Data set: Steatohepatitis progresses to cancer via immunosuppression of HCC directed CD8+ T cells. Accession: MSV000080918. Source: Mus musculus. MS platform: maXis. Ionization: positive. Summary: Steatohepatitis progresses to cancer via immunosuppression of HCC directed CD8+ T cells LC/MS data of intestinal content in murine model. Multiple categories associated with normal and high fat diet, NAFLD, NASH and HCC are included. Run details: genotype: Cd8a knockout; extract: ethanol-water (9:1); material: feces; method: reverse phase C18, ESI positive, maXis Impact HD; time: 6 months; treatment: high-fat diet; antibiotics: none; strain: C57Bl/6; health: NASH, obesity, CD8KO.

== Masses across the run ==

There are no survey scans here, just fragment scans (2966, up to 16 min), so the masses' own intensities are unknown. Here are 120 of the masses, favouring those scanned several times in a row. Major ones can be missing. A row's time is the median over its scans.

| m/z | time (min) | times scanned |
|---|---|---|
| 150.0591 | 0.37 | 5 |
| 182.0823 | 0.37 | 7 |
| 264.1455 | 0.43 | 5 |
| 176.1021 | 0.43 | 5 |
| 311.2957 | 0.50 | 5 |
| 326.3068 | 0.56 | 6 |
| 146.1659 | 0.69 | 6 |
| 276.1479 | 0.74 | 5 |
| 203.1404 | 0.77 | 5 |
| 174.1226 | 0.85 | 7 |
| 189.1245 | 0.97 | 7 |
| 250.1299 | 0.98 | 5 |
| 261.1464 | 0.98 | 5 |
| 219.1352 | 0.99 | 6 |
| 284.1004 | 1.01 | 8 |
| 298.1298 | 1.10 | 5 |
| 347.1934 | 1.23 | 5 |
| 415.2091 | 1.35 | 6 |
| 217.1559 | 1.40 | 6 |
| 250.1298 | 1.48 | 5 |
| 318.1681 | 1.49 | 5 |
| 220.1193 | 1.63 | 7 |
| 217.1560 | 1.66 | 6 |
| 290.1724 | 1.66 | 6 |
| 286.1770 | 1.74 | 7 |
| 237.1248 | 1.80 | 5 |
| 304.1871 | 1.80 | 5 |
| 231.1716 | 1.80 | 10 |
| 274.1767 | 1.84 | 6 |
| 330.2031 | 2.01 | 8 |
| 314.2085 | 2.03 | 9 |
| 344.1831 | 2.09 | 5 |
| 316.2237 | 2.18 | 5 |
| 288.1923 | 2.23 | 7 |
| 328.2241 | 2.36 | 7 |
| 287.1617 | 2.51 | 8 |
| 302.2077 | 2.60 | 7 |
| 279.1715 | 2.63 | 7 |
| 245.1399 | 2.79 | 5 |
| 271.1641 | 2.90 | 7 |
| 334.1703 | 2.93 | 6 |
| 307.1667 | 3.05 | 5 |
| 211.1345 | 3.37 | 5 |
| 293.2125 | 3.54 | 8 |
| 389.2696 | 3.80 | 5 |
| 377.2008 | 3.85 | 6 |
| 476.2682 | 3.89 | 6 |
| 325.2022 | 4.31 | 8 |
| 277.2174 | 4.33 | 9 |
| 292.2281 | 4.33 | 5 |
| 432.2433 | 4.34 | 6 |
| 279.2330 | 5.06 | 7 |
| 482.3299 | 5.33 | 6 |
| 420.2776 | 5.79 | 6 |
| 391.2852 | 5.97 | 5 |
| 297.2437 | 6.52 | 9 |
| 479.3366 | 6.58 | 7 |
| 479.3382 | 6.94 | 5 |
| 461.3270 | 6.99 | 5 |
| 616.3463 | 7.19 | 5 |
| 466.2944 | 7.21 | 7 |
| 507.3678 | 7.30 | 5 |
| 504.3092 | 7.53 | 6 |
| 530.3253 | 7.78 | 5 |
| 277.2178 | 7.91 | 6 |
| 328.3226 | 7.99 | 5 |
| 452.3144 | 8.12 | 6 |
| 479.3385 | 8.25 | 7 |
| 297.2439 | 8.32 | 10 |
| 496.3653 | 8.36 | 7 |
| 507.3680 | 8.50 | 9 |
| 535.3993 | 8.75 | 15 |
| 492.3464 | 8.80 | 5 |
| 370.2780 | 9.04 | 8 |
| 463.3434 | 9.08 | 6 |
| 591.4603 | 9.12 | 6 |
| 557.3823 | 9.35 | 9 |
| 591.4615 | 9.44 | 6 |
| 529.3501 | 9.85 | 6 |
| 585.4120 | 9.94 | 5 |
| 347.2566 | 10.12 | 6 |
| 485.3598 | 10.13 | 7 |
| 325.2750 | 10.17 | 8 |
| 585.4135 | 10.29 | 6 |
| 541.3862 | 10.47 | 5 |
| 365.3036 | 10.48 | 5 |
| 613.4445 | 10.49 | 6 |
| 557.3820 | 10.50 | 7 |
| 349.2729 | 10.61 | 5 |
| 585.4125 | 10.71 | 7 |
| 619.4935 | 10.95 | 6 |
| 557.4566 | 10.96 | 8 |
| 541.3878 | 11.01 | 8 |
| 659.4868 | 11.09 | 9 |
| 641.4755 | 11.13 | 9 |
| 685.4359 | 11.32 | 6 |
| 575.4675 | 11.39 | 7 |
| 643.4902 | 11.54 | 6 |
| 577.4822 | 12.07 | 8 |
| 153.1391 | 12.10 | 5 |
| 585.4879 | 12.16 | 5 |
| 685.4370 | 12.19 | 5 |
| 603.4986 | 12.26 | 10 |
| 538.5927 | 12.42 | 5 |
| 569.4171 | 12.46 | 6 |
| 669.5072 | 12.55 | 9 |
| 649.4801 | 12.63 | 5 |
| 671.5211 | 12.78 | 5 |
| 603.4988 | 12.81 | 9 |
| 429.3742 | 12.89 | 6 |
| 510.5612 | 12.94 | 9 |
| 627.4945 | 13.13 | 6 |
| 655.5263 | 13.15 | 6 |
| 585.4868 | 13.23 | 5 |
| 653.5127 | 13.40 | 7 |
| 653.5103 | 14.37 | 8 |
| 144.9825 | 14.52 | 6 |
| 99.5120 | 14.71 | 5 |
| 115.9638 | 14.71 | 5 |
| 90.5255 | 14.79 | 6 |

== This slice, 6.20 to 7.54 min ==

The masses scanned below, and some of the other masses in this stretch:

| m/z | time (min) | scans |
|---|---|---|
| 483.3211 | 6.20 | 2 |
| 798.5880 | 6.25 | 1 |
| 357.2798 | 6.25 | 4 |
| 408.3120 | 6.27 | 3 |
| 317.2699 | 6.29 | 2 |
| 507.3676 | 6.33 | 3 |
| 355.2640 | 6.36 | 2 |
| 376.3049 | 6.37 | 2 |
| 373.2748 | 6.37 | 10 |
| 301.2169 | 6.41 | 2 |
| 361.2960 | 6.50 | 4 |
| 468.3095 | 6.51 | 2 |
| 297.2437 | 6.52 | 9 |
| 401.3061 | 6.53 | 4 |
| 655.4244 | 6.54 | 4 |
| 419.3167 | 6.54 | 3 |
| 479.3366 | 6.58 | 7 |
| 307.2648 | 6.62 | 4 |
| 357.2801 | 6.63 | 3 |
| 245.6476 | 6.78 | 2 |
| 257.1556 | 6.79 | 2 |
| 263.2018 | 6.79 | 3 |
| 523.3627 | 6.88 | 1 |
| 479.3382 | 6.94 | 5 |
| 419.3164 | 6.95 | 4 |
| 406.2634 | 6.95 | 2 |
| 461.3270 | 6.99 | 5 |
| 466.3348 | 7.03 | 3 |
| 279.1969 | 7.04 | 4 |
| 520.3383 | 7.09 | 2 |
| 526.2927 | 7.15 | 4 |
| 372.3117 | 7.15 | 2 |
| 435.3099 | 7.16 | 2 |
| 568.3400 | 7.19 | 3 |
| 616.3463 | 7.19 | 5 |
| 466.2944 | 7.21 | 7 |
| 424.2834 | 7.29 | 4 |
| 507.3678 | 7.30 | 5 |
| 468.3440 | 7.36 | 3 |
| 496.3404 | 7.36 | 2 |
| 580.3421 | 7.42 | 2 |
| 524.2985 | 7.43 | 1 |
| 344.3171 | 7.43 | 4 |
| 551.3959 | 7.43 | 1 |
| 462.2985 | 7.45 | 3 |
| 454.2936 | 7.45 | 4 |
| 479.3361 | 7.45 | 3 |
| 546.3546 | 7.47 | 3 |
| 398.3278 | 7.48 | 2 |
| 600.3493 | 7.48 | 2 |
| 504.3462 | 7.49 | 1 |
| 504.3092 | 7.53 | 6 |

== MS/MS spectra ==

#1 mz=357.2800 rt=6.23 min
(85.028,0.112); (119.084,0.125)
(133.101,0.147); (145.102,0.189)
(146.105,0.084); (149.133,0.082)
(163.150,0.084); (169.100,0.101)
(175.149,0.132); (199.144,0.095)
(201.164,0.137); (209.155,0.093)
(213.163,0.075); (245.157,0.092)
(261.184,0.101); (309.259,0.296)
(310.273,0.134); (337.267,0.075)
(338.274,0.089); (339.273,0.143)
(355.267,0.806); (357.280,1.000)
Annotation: Ion formula C24H37O2+; adduct and structure open. This scan alone may not settle the call. Confidence 0.97.

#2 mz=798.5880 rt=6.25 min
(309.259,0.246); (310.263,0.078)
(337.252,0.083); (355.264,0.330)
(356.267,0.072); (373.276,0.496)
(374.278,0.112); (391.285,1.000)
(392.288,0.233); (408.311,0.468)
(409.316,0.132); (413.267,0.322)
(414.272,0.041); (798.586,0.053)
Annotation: Ion formula C48H80NO8+; adduct and structure open. This ion alone may not settle the call. Confidence 0.92.

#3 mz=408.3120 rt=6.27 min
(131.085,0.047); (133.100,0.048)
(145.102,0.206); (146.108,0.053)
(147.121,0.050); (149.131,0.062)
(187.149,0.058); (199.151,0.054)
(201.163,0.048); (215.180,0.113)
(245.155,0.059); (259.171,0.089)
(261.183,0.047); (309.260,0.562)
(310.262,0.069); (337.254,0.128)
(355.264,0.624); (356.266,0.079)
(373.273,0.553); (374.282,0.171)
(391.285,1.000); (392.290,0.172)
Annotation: Neutral losses: NH3 to 391.285, H2O + NH3 to 373.273. Assigned ions: 391.285 C24H39O4+, 373.273 C24H37O3+, 355.264 C24H35O2+, 309.260 C23H33+. [M+NH4]+ of C24H38O4; best candidate, uncertain: 12-Ketolithocholic acid, CC(CCC(=O)O)C1CCC2C3CCC4CC(O)CCC4(C)C3CC(=O)C12C. Confidence 0.56. Likely class: Steroids and steroid derivatives.
Structure candidates for C24H38O4 [M+NH4]+, most likely first: 12-Ketolithocholic acid, CC(CCC(=O)O)C1CCC2C3CCC4CC(O)CCC4(C)C3CC(=O)C12C 56%; 7beta-Hydroxy-12-oxo-5beta-cholan-24-oic Acid, CC(CCC(=O)O)C1CCC2C3C(O)CC4CCCCC4(C)C3CC(=O)C12C 7%; 3a,7k-chenodeoxy-cholic-acid, CC(CCC(=O)O)C1CCC2C3C(=O)CC4CC(O)CCC4(C)C3CCC12C 6%; not listed 31%

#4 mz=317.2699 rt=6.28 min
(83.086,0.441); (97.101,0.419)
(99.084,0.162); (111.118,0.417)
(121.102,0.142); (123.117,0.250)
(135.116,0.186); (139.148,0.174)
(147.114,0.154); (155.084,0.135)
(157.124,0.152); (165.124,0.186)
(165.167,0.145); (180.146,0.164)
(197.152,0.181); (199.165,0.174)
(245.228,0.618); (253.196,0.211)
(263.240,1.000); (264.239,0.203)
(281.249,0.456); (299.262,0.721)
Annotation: Neutral losses: 2 H2O to 281.249, 3 H2O to 263.240. Fragment formulas: 281.249 C18H33O2+, 245.228 C18H29+. Ion formula probably C18H37O4+.

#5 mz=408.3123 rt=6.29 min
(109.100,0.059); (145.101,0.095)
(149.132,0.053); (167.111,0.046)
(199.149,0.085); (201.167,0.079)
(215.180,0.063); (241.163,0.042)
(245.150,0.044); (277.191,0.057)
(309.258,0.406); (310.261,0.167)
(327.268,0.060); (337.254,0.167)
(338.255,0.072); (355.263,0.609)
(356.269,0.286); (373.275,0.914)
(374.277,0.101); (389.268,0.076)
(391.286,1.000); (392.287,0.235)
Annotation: Peaks explained: 391.286 C24H39O4+, 373.275 C24H37O3+. [M+NH4]+ of C24H38O4. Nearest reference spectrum 12-Ketolithocholic acid, CC(CCC(=O)O)C1CCC2C3CCC4CC(O)CCC4(C)C3CC(=O)C12C; the fit is partial, so an isomer is as likely.

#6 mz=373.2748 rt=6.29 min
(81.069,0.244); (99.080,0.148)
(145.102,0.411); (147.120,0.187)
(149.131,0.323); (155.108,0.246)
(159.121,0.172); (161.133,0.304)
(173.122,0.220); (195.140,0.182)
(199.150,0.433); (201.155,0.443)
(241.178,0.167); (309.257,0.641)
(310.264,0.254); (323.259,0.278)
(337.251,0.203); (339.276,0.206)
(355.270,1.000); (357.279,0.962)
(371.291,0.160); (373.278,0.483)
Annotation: Neutral losses: 2 H2O to 337.251, CH2O2 + H2O to 309.257. Fragments: 309.257 C23H33+, 199.150 C15H19+, 149.131 C11H17+, 145.102 C11H13+. Ion formula probably C24H37O3+. Confidence 0.89. Likely class: Steroids and steroid derivatives.

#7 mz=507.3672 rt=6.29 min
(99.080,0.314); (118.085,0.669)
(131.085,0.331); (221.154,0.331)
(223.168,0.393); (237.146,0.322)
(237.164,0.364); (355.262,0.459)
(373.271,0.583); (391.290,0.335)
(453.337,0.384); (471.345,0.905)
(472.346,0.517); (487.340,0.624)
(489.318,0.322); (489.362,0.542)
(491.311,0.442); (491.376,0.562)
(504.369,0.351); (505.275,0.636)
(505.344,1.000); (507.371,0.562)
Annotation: Neutral losses: 2 H2O to 471.345, 3 H2O to 453.337. Fragments: 489.362 C30H49O5+, 471.345 C30H47O4+, 373.271 C24H37O3+. Ion formula probably C30H51O6+.

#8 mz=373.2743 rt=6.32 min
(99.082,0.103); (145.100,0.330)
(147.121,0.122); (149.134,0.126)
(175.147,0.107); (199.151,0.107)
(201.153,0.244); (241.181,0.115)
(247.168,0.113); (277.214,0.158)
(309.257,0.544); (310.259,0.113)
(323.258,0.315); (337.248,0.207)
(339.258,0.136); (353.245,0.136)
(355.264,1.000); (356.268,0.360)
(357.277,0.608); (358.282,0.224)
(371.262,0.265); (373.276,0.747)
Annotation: Fragment formulas: 355.264 C24H35O2+, 309.257 C23H33+. Ion formula C24H37O3+; adduct and structure open. Confidence 0.98. Likely class: Steroids and steroid derivatives.

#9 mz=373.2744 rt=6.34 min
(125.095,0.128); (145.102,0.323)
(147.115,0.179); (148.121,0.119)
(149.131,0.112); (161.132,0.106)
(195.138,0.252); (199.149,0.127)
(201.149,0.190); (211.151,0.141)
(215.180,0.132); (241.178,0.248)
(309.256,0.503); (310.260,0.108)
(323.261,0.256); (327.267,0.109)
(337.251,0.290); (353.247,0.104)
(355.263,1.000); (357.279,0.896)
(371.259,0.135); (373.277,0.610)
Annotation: Fragments: 355.263 C24H35O2+, 337.251 C24H33O+, 323.261 C20H35O3+, 309.256 C23H33+, 195.138 C12H19O2+, 145.102 C11H13+. Ion formula C24H37O3+; adduct and structure open. Confidence 1.00. Likely class: Steroids and steroid derivatives.

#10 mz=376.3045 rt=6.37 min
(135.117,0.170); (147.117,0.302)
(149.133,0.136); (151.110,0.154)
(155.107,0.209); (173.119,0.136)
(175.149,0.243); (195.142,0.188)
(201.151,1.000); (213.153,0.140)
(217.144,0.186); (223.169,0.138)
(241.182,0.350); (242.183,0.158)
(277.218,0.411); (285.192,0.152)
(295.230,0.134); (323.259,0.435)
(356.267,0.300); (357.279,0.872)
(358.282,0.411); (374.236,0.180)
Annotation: Assigned product ions: 323.259 C20H35O3+, 277.218 C18H29O2+, 217.144 C11H21O4+, 175.149 C13H19+, 155.107 C9H15O2+, 147.117 C11H15+. Ion formula C20H42NO5+; adduct and structure open. Confidence 0.96.

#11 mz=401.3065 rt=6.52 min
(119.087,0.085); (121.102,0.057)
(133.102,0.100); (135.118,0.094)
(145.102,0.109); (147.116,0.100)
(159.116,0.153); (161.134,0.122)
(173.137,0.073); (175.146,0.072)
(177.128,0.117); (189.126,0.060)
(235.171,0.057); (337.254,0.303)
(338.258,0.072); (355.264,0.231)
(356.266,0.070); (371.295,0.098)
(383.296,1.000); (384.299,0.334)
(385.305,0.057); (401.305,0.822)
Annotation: Fragments: 383.296 C26H39O2+, 355.264 C24H35O2+, 337.254 C24H33O+. Ion formula C26H41O3+; adduct and structure open. Confidence 1.00.

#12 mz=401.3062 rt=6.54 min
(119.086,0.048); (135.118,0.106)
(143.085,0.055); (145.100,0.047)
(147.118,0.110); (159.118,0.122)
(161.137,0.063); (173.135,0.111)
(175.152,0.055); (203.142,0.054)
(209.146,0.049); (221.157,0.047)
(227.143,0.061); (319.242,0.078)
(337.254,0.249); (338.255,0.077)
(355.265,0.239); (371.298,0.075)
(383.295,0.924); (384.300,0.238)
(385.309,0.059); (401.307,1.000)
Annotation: Fragment formulas: 383.295 C26H39O2+, 355.265 C24H35O2+, 337.254 C24H33O+. Ion formula C26H41O3+; adduct and structure open. Confidence 1.00. Likely class: Steroids and steroid derivatives.

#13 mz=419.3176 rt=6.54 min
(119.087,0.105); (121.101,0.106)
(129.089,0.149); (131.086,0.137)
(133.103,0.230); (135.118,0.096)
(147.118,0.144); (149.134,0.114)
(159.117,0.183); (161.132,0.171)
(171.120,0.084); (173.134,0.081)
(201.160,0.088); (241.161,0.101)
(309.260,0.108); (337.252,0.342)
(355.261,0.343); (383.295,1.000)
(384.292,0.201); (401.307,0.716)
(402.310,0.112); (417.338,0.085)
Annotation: Ion formula C26H43O4+; adduct and structure open. Confidence 1.00. Likely class: Steroids and steroid derivatives.

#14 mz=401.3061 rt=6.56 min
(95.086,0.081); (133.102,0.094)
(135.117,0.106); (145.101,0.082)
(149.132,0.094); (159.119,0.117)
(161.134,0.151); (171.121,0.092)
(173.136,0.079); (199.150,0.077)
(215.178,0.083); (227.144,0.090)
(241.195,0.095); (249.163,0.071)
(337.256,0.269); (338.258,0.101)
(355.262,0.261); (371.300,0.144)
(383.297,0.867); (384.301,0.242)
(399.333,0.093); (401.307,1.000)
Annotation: Fragments: 383.297 C26H39O2+, 355.262 C24H35O2+, 337.256 C24H33O+. Ion formula C26H41O3+; adduct and structure open. Confidence 1.00. Likely class: Steroids and steroid derivatives.

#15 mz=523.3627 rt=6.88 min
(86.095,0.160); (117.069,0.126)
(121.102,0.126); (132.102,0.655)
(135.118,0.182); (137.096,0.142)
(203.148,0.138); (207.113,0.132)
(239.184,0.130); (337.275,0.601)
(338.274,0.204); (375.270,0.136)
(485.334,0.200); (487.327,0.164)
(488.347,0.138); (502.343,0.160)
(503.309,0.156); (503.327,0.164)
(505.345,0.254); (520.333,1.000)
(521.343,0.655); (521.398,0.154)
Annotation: By mass alone: 135.118 C10H15+, 121.102 C9H13+, 86.095 C5H12N+. Possible markers: 86.095 (leucine or isoleucine immonium).

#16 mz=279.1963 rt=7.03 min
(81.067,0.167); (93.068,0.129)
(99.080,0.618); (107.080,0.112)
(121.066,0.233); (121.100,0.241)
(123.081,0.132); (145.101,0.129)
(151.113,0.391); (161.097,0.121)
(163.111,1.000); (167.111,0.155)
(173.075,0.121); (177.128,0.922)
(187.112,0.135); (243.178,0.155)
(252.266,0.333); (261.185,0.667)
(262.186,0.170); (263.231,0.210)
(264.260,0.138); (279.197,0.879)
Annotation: Peaks explained: 261.185 C17H25O2+, 177.128 C12H17O+, 163.111 C11H15O+. Ion formula C17H27O3+; adduct and structure open. Confidence 0.99.

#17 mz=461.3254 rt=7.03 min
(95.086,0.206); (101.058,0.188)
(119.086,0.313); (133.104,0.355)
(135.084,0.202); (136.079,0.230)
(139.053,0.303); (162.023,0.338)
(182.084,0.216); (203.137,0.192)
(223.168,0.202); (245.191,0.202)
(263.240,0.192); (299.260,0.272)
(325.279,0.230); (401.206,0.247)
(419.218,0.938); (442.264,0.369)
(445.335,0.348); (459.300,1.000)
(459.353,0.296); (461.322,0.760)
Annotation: Ion formula probably C28H45O5+. This scan alone may not settle the call.

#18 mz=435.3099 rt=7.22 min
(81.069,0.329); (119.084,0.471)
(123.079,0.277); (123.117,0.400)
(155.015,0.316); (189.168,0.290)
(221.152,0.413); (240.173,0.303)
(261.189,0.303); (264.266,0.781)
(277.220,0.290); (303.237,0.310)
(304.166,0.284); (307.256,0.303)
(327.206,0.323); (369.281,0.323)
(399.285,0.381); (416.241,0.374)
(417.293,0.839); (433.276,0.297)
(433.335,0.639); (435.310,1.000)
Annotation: Assigned ions: 221.152 C14H21O2+, 119.084 C9H11+. Ion formula probably C26H43O5+.

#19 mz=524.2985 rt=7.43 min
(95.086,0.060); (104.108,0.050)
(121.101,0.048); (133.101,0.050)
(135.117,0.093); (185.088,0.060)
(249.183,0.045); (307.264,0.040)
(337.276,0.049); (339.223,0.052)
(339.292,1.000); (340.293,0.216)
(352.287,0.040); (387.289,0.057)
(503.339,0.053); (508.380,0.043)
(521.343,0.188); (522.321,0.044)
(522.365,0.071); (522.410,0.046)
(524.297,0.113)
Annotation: Assigned ions: 339.292 C21H39O3+, 135.117 C10H15+, 95.086 C7H11+. Ion formula C24H47NO9P+; adduct and structure open. Confidence 0.92. Likely class: Glycerophospholipids.

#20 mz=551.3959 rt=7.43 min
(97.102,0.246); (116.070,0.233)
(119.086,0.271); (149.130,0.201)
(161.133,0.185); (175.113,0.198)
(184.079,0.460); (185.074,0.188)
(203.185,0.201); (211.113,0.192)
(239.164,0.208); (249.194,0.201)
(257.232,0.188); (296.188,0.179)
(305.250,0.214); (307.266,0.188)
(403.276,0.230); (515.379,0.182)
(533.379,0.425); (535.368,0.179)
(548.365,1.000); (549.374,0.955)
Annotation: By mass alone: 119.086 C9H11+, 116.070 C5H10NO2+, 97.102 C7H13+.

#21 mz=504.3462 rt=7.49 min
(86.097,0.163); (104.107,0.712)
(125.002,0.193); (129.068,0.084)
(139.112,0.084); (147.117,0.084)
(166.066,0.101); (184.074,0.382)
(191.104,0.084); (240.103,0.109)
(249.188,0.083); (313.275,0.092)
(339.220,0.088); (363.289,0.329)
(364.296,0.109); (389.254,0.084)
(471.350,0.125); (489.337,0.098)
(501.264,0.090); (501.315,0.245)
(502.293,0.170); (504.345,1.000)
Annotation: Fragments: 363.289 C23H39O3+, 104.107 C5H14NO+. Ion formula probably C26H51NO6P+. Confidence 0.75.

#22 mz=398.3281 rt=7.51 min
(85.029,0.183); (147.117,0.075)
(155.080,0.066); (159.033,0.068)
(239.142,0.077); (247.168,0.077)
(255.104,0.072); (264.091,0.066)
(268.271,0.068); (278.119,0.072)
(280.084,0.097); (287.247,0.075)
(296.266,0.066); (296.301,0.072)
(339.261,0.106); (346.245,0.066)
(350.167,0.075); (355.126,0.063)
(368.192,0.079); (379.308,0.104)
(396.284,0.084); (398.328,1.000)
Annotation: Ion formula C23H44NO4+; adduct and structure open. This scan alone may not settle the call.

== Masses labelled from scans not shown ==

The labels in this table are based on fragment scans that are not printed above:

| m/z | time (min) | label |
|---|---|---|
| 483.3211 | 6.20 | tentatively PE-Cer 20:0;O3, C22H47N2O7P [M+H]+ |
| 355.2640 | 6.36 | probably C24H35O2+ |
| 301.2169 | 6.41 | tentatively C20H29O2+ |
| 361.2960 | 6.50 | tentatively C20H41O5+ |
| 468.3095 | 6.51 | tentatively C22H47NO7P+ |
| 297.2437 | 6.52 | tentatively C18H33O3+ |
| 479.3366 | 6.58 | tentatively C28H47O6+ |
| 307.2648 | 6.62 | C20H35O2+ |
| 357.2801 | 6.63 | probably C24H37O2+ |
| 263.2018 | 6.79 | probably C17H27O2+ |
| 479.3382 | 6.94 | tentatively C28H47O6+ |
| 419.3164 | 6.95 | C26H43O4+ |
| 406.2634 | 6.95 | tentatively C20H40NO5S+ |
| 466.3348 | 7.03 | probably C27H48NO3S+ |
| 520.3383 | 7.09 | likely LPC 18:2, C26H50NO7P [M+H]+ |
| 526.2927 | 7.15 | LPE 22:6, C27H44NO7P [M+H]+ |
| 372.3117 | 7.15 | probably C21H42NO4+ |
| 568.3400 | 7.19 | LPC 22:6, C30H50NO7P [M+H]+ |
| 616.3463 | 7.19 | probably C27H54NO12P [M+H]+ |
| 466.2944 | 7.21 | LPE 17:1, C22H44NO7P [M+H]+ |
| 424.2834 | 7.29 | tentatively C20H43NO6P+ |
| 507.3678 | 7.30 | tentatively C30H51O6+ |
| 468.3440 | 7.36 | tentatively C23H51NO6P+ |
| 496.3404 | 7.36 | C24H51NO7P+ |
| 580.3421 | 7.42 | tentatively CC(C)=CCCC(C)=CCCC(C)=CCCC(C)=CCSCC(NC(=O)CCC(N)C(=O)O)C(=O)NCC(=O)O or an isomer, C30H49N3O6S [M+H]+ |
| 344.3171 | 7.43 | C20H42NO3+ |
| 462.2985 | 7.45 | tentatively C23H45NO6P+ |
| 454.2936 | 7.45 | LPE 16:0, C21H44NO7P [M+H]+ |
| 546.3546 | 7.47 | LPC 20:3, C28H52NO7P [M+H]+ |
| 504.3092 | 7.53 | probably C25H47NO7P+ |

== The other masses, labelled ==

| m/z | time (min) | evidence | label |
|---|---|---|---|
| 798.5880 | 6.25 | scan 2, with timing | probably [2M+NH4]+ of the molecule that gives 408.3120 (tentatively 12-Ketolithocholic acid) |
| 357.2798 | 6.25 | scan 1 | probably C24H37O2+ |
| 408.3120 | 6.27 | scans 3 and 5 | tentatively 12-Ketolithocholic acid, C24H38O4 [M+NH4]+ |
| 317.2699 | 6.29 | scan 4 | tentatively C18H37O4+ |
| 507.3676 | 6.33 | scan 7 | tentatively C30H51O6+ |
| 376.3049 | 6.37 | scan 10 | C20H42NO5+ |
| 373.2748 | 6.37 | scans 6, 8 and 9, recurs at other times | tentatively C24H37O3+ (perhaps background, or a peak's tail) |
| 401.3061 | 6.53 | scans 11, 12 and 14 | C26H41O3+ |
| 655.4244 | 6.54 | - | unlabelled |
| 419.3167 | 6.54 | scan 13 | C26H43O4+ |
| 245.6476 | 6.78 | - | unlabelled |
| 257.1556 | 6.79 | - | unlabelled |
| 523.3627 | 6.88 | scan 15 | unlabelled |
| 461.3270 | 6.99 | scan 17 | tentatively C28H45O5+ |
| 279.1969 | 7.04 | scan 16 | C17H27O3+ |
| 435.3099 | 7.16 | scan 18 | tentatively C26H43O5+ |
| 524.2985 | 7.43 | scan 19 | C24H47NO9P+ |
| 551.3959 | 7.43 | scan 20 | unlabelled |
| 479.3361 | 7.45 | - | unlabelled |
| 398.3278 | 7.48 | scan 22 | probably C23H44NO4+ |
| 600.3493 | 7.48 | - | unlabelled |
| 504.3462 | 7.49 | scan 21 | tentatively C26H51NO6P+ |

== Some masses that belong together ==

- At 6.27 min, 2 masses probably come from one molecule, tentatively 12-Ketolithocholic acid (C24H38O4): 408.3120 [M+NH4]+ and 798.5880 [2M+NH4]+.